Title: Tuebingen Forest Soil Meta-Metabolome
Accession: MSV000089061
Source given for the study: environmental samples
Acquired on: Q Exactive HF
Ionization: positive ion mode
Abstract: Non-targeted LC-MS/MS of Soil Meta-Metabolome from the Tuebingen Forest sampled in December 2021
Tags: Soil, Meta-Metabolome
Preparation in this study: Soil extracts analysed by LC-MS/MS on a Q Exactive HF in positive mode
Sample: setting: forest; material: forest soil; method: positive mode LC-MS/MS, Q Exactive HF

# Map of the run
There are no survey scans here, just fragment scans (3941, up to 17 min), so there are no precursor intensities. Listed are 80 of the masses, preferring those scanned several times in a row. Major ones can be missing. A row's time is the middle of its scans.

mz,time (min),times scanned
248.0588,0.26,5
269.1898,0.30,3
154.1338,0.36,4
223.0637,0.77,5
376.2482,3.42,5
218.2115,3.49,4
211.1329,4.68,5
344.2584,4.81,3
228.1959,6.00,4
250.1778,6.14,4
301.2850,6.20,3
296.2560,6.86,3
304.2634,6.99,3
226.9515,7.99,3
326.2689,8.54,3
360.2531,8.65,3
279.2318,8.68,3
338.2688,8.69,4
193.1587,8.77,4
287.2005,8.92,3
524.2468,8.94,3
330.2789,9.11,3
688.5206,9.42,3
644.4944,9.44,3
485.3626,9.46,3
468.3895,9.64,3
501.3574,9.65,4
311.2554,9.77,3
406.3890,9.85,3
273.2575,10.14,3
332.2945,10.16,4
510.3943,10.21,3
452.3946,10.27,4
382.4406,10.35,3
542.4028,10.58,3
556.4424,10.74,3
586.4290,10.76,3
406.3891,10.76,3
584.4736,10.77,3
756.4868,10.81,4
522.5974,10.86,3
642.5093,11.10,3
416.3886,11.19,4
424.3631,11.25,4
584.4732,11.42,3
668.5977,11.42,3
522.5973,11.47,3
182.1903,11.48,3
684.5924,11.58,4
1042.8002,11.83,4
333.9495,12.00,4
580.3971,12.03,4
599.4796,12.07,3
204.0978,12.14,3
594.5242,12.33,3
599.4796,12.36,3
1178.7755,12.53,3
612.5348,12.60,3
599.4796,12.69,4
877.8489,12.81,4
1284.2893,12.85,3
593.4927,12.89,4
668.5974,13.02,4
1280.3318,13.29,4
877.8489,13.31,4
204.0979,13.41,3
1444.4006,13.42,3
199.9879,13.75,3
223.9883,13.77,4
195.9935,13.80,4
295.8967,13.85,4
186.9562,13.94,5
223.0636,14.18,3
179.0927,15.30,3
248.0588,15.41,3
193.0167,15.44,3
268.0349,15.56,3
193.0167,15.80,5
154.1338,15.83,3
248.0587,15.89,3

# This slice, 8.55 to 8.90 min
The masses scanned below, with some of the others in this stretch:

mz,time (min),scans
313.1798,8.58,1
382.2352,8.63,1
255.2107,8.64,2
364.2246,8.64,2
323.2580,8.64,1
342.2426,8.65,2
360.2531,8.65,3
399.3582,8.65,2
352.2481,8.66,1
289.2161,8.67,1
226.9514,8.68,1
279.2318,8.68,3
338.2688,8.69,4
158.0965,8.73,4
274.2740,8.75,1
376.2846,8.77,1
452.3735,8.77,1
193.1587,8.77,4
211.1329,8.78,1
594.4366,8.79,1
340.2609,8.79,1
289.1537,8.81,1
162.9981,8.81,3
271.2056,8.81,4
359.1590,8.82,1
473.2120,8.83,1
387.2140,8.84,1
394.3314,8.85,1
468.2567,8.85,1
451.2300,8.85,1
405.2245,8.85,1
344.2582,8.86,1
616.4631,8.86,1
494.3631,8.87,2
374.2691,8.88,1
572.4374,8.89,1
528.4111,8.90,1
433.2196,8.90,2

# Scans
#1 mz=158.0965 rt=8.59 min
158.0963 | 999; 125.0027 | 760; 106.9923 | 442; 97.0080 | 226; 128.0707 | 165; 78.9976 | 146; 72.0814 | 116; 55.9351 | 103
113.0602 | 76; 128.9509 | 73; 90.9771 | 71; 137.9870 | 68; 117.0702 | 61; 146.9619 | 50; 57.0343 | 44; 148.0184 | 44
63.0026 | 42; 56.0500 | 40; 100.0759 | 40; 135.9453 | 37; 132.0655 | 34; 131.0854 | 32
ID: Fragments with one fitting formula: 117.0702 C9H9+. No formula scored well. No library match.

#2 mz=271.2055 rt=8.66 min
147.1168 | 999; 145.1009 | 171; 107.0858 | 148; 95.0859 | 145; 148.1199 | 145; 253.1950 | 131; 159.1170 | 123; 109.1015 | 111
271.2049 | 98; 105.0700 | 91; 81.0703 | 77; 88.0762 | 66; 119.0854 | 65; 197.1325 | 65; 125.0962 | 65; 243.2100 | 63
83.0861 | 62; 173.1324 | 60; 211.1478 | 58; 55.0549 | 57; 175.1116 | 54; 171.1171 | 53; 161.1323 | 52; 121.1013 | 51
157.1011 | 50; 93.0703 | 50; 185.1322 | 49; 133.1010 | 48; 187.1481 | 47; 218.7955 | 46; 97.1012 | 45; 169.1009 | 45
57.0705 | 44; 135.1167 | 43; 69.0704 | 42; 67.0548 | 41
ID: Ion formula C19H27O+; adduct and structure open.
Annotated peaks: 55.0549 C4H7+; 57.0705 C4H9+; 67.0548 C5H7+; 69.0704 C5H9+; 81.0703 C6H9+; 83.0861 C6H11+; 93.0703 C7H9+; 95.0859 C7H11+; 97.1012 C7H13+; 105.0700 C8H9+; 107.0858 C8H11+; 109.1015 C8H13+; 119.0854 C9H11+; 121.1013 C9H13+; 125.0962 C8H13O+; 133.1010 C10H13+; 135.1167 C10H15+; 145.1009 C11H13+; 147.1168 C11H15+; 157.1011 C12H13+; 159.1170 C12H15+; 161.1323 C12H17+; 169.1009 C13H13+; 171.1171 C13H15+; 173.1324 C13H17+; 175.1116 C12H15O+; 185.1322 C14H17+; 187.1481 C14H19+; 197.1325 C15H17+; 211.1478 C16H19+; 253.1950 C19H25+; 271.2049 precursor

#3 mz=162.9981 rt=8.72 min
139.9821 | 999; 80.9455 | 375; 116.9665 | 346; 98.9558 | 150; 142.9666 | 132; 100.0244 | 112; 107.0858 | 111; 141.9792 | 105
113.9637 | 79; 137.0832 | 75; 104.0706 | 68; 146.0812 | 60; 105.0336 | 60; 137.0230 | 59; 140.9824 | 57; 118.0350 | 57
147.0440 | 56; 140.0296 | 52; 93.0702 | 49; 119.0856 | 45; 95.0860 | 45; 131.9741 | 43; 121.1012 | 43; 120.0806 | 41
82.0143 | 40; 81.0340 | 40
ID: Likely inorganic or metal-containing ion. A better scan would help confirm this.

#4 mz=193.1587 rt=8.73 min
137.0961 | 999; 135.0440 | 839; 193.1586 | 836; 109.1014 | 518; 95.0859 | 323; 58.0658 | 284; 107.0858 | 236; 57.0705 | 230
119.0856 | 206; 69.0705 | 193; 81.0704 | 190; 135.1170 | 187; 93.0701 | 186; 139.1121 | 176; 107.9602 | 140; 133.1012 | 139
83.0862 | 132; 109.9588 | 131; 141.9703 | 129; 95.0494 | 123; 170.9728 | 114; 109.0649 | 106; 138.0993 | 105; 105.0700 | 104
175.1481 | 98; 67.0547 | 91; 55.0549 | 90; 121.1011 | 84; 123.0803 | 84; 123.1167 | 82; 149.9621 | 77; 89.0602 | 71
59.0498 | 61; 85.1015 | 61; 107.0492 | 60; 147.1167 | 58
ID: Likely formula C13H20O ([M+H]+, ion C13H21O+).
Annotated peaks: 55.0549 C4H7+; 57.0705 C4H9+; 59.0498 C3H7O+; 67.0547 C5H7+; 69.0705 C5H9+; 81.0704 C6H9+; 83.0862 C6H11+; 85.1015 C6H13+; 93.0701 C7H9+; 95.0494 C6H7O+; 95.0859 C7H11+; 105.0700 C8H9+; 107.0492 C7H7O+; 107.0858 C8H11+; 109.0649 C7H9O+; 109.1014 C8H13+; 119.0856 C9H11+; 121.1011 C9H13+; 123.0803 C8H11O+; 123.1167 C9H15+; 133.1012 C10H13+; 135.1170 C10H15+; 137.0961 C9H13O+; 139.1121 C9H15O+; 147.1167 C11H15+; 175.1481 C13H19+; 193.1586 precursor

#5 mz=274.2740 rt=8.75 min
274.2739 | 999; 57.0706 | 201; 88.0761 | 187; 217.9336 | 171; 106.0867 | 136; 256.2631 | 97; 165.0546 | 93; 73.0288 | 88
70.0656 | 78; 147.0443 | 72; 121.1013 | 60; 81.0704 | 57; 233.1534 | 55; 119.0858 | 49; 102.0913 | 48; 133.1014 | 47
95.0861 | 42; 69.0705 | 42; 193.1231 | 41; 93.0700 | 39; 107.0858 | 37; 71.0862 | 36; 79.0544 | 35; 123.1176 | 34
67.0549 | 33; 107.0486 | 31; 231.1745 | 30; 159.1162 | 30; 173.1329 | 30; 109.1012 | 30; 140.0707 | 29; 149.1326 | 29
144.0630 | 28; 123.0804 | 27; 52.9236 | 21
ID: Ion formula C16H36NO2+; adduct and structure open.
Annotated peaks: 57.0706 C4H9+; 67.0549 C5H7+; 69.0705 C5H9+; 71.0862 C5H11+; 73.0288 C3H5O2+; 79.0544 C6H7+; 81.0704 C6H9+; 93.0700 C7H9+; 95.0861 C7H11+; 107.0858 C8H11+; 109.1012 C8H13+; 121.1013 C9H13+; 123.1176 C9H15+; 149.1326 C11H17+; 256.2631 C16H34NO+; 274.2739 precursor

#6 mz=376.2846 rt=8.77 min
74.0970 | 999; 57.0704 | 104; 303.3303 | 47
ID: Tentative composition C23H38NO3+. Likely class: Steroids and steroid derivatives.
Annotated peaks: 57.0704 C4H9+; 74.0970 C4H12N+

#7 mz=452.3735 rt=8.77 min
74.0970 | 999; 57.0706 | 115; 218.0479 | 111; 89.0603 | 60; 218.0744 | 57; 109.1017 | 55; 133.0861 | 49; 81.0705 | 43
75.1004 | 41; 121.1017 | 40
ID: Tentative composition C27H50NO4+.
Annotated peaks: 57.0706 C4H9+; 81.0705 C6H9+; 109.1017 C8H13+; 121.1017 C9H13+

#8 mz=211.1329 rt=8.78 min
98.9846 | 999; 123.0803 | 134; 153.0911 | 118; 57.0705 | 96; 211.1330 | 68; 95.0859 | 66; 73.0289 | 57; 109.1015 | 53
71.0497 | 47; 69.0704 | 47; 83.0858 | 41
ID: Ion formula C12H19O3+; adduct and structure open. Much of the strong signal is not assigned to this ion.

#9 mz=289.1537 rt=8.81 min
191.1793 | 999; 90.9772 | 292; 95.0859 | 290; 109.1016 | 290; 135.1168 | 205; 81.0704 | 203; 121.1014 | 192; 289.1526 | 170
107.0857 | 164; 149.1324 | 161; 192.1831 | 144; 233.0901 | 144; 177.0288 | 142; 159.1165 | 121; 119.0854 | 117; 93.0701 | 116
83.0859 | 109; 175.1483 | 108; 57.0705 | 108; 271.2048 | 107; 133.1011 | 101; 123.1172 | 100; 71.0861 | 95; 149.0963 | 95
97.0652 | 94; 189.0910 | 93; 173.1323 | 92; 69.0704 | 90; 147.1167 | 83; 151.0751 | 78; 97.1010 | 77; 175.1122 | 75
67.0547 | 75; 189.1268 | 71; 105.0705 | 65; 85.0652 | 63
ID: Likely formula C12H27O4P ([M+Na]+, ion C12H27NaO4P+). This ion alone may not settle the call.
Annotated peaks: 57.0705 C4H9+; 67.0547 C5H7+; 69.0704 C5H9+; 71.0861 C5H11+; 81.0704 C6H9+; 83.0859 C6H11+; 85.0652 C5H9O+; 93.0701 C7H9+; 95.0859 C7H11+; 97.0652 C6H9O+; 97.1010 C7H13+; 105.0705 C8H9+; 107.0857 C8H11+; 109.1016 C8H13+; 119.0854 C9H11+; 121.1014 C9H13+; 123.1172 C9H15+; 133.1011 C10H13+; 135.1168 C10H15+; 147.1167 C11H15+; 149.0963 C10H13O+; 149.1324 C11H17+; 177.0288 C4H11NaO4P+; 289.1526 precursor

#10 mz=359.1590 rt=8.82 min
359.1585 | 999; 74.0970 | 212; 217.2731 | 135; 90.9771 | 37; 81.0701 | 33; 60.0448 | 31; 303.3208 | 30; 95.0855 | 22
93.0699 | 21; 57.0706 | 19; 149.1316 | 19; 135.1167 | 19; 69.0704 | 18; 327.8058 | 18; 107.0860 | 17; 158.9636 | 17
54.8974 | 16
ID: Fragments with one fitting formula: 135.1167 C10H15+, 107.0860 C8H11+, 95.0855 C7H11+, 93.0699 C7H9+, 81.0701 C6H9+, 74.0970 C4H12N+, 69.0704 C5H9+, 60.0448 C2H6NO+. No formula scored well. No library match.

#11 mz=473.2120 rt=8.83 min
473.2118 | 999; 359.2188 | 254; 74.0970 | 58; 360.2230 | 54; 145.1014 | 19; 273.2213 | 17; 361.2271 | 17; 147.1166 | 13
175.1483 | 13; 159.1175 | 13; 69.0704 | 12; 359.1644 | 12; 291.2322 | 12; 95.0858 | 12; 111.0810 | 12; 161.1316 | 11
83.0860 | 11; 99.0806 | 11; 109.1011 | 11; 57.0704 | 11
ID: Fragments with one fitting formula: 147.1166 C11H15+, 145.1014 C11H13+, 74.0970 C4H12N+. No formula scored well. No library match.

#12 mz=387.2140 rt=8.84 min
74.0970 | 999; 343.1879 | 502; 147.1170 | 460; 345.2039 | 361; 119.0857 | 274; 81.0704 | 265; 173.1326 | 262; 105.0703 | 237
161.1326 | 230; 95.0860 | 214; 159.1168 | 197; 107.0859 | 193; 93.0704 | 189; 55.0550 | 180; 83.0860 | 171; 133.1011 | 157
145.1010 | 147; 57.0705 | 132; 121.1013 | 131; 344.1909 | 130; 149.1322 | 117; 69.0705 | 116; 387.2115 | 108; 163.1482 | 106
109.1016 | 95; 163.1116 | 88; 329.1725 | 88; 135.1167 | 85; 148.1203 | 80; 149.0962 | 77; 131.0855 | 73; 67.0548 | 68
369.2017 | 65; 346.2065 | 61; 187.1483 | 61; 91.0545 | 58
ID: Likely formula C21H32O5 ([M+Na]+, ion C21H32NaO5+).
Annotated peaks: 55.0550 C4H7+; 57.0705 C4H9+; 67.0548 C5H7+; 69.0705 C5H9+; 81.0704 C6H9+; 83.0860 C6H11+; 91.0545 C7H7+; 93.0704 C7H9+; 95.0860 C7H11+; 105.0703 C8H9+; 107.0859 C8H11+; 109.1016 C8H13+; 119.0857 C9H11+; 121.1013 C9H13+; 131.0855 C10H11+; 133.1011 C10H13+; 135.1167 C10H15+; 145.1010 C11H13+; 147.1170 C11H15+; 149.0962 C10H13O+; 149.1322 C11H17+; 159.1168 C12H15+; 161.1326 C12H17+; 163.1116 C11H15O+; 163.1482 C12H19+; 173.1326 C13H17+; 187.1483 C14H19+; 329.1725 C18H26NaO4+; 343.1879 C19H28NaO4+; 345.2039 C19H30NaO4+; 387.2115 precursor

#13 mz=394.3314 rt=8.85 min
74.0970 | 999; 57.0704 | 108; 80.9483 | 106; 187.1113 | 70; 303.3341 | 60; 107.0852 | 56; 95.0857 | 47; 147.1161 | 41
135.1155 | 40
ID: Ion formula C24H44NO3+; adduct and structure open.
Annotated peaks: 57.0704 C4H9+; 74.0970 C4H12N+; 95.0857 C7H11+; 107.0852 C8H11+; 147.1161 C11H15+; 187.1113 C13H15O+

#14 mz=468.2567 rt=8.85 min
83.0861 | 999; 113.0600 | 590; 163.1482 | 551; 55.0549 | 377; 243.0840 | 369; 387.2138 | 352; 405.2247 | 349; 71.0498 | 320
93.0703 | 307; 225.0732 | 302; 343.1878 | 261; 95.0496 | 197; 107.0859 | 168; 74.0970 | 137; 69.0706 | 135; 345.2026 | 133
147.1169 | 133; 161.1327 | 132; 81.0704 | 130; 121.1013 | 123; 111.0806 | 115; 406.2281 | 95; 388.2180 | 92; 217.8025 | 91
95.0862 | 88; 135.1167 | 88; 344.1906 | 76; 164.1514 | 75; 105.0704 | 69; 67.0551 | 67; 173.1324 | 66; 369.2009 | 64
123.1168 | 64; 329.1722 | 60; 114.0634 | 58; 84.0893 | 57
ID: Tentative composition C22H39NNaO8+. This ion alone may not settle the call.
Annotated peaks: 55.0549 C4H7+; 67.0551 C5H7+; 69.0706 C5H9+; 71.0498 C4H7O+; 74.0970 C4H12N+; 81.0704 C6H9+; 83.0861 C6H11+; 93.0703 C7H9+; 95.0496 C6H7O+; 95.0862 C7H11+; 105.0704 C8H9+; 107.0859 C8H11+; 111.0806 C7H11O+; 113.0600 C6H9O2+; 121.1013 C9H13+; 123.1168 C9H15+; 135.1167 C10H15+; 147.1169 C11H15+; 161.1327 C12H17+; 163.1482 C12H19+; 173.1324 C13H17+; 225.0732 C9H14NaO5+; 243.0840 C9H16NaO6+; 405.2247 C21H34NaO6+

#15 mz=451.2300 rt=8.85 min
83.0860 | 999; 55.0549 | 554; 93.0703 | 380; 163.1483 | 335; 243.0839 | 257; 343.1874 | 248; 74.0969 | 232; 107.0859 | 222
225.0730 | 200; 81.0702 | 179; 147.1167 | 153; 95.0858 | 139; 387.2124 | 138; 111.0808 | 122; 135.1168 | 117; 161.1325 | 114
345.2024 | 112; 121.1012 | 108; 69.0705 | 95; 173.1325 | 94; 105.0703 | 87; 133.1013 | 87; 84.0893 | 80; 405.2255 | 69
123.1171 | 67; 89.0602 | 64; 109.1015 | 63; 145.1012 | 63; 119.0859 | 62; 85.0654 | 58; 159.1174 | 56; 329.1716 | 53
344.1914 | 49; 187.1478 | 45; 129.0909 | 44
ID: Fragments with one fitting formula: 173.1325 C13H17+, 163.1483 C12H19+, 161.1325 C12H17+, 159.1174 C12H15+, 147.1167 C11H15+, 145.1012 C11H13+, 135.1168 C10H15+, 133.1013 C10H13+, 123.1171 C9H15+, 121.1012 C9H13+, 119.0859 C9H11+, 111.0808 C7H11O+, 109.1015 C8H13+, 107.0859 C8H11+, 105.0703 C8H9+, 95.0858 C7H11+, 93.0703 C7H9+, 89.0602 C4H9O2+, 83.0860 C6H11+, 81.0702 C6H9+, 74.0969 C4H12N+. No formula scored well. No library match.

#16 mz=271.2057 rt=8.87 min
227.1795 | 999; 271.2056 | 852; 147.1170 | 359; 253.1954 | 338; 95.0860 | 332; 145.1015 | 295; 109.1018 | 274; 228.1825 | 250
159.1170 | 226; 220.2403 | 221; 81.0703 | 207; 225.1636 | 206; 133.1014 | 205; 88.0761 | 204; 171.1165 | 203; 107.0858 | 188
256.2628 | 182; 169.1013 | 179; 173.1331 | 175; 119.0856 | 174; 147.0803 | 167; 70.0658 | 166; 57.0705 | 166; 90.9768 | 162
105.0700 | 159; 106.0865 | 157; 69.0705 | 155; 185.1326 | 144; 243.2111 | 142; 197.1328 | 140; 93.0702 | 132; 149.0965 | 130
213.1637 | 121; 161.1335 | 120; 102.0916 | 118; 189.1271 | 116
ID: Precursor ion composition C19H27O+; no structure assigned.
Annotated peaks: 57.0705 C4H9+; 69.0705 C5H9+; 81.0703 C6H9+; 93.0702 C7H9+; 95.0860 C7H11+; 105.0700 C8H9+; 107.0858 C8H11+; 109.1018 C8H13+; 119.0856 C9H11+; 133.1014 C10H13+; 145.1015 C11H13+; 147.0803 C10H11O+; 147.1170 C11H15+; 149.0965 C10H13O+; 159.1170 C12H15+; 161.1335 C12H17+; 169.1013 C13H13+; 171.1165 C13H15+; 173.1331 C13H17+; 185.1326 C14H17+; 189.1271 C13H17O+; 197.1328 C15H17+; 213.1637 C16H21+; 225.1636 C17H21+; 227.1795 C17H23+; 243.2111 C18H27+; 253.1954 C19H25+; 271.2056 precursor

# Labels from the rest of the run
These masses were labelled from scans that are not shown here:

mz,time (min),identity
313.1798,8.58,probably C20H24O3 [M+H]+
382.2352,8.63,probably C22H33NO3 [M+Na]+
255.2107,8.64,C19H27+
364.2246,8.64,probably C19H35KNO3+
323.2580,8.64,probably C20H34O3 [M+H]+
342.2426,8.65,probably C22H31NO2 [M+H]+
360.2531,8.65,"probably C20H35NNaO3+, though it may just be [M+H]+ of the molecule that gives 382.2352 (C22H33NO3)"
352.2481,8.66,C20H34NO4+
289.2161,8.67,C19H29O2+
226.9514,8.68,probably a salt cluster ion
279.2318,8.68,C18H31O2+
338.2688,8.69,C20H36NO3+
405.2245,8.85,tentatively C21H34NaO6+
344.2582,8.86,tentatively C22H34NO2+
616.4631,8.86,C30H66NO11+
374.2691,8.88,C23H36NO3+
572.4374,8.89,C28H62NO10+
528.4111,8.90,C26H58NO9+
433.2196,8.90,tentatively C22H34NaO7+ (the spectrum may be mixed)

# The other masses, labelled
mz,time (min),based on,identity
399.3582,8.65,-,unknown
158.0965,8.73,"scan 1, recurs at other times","unknown (perhaps background, or a peak's tail)"
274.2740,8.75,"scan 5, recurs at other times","C16H36NO2+ (perhaps background, or a peak's tail)"
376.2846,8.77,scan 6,tentatively C23H38NO3+
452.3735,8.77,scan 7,tentatively C27H50NO4+
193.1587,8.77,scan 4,probably C13H20O [M+H]+
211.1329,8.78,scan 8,probably C12H19O3+ (the spectrum may be mixed)
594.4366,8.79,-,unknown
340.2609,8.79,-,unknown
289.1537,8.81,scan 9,probably C12H27O4P [M+Na]+
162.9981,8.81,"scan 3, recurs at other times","probably an inorganic or metal-containing ion (perhaps background, or a peak's tail)"
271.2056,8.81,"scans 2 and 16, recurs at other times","C19H27O+ (perhaps background, or a peak's tail)"
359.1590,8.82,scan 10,unknown
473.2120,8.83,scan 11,unknown
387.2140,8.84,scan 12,probably C21H32O5 [M+Na]+
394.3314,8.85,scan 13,C24H44NO3+
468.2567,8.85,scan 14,tentatively C22H39NNaO8+
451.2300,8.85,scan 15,unknown
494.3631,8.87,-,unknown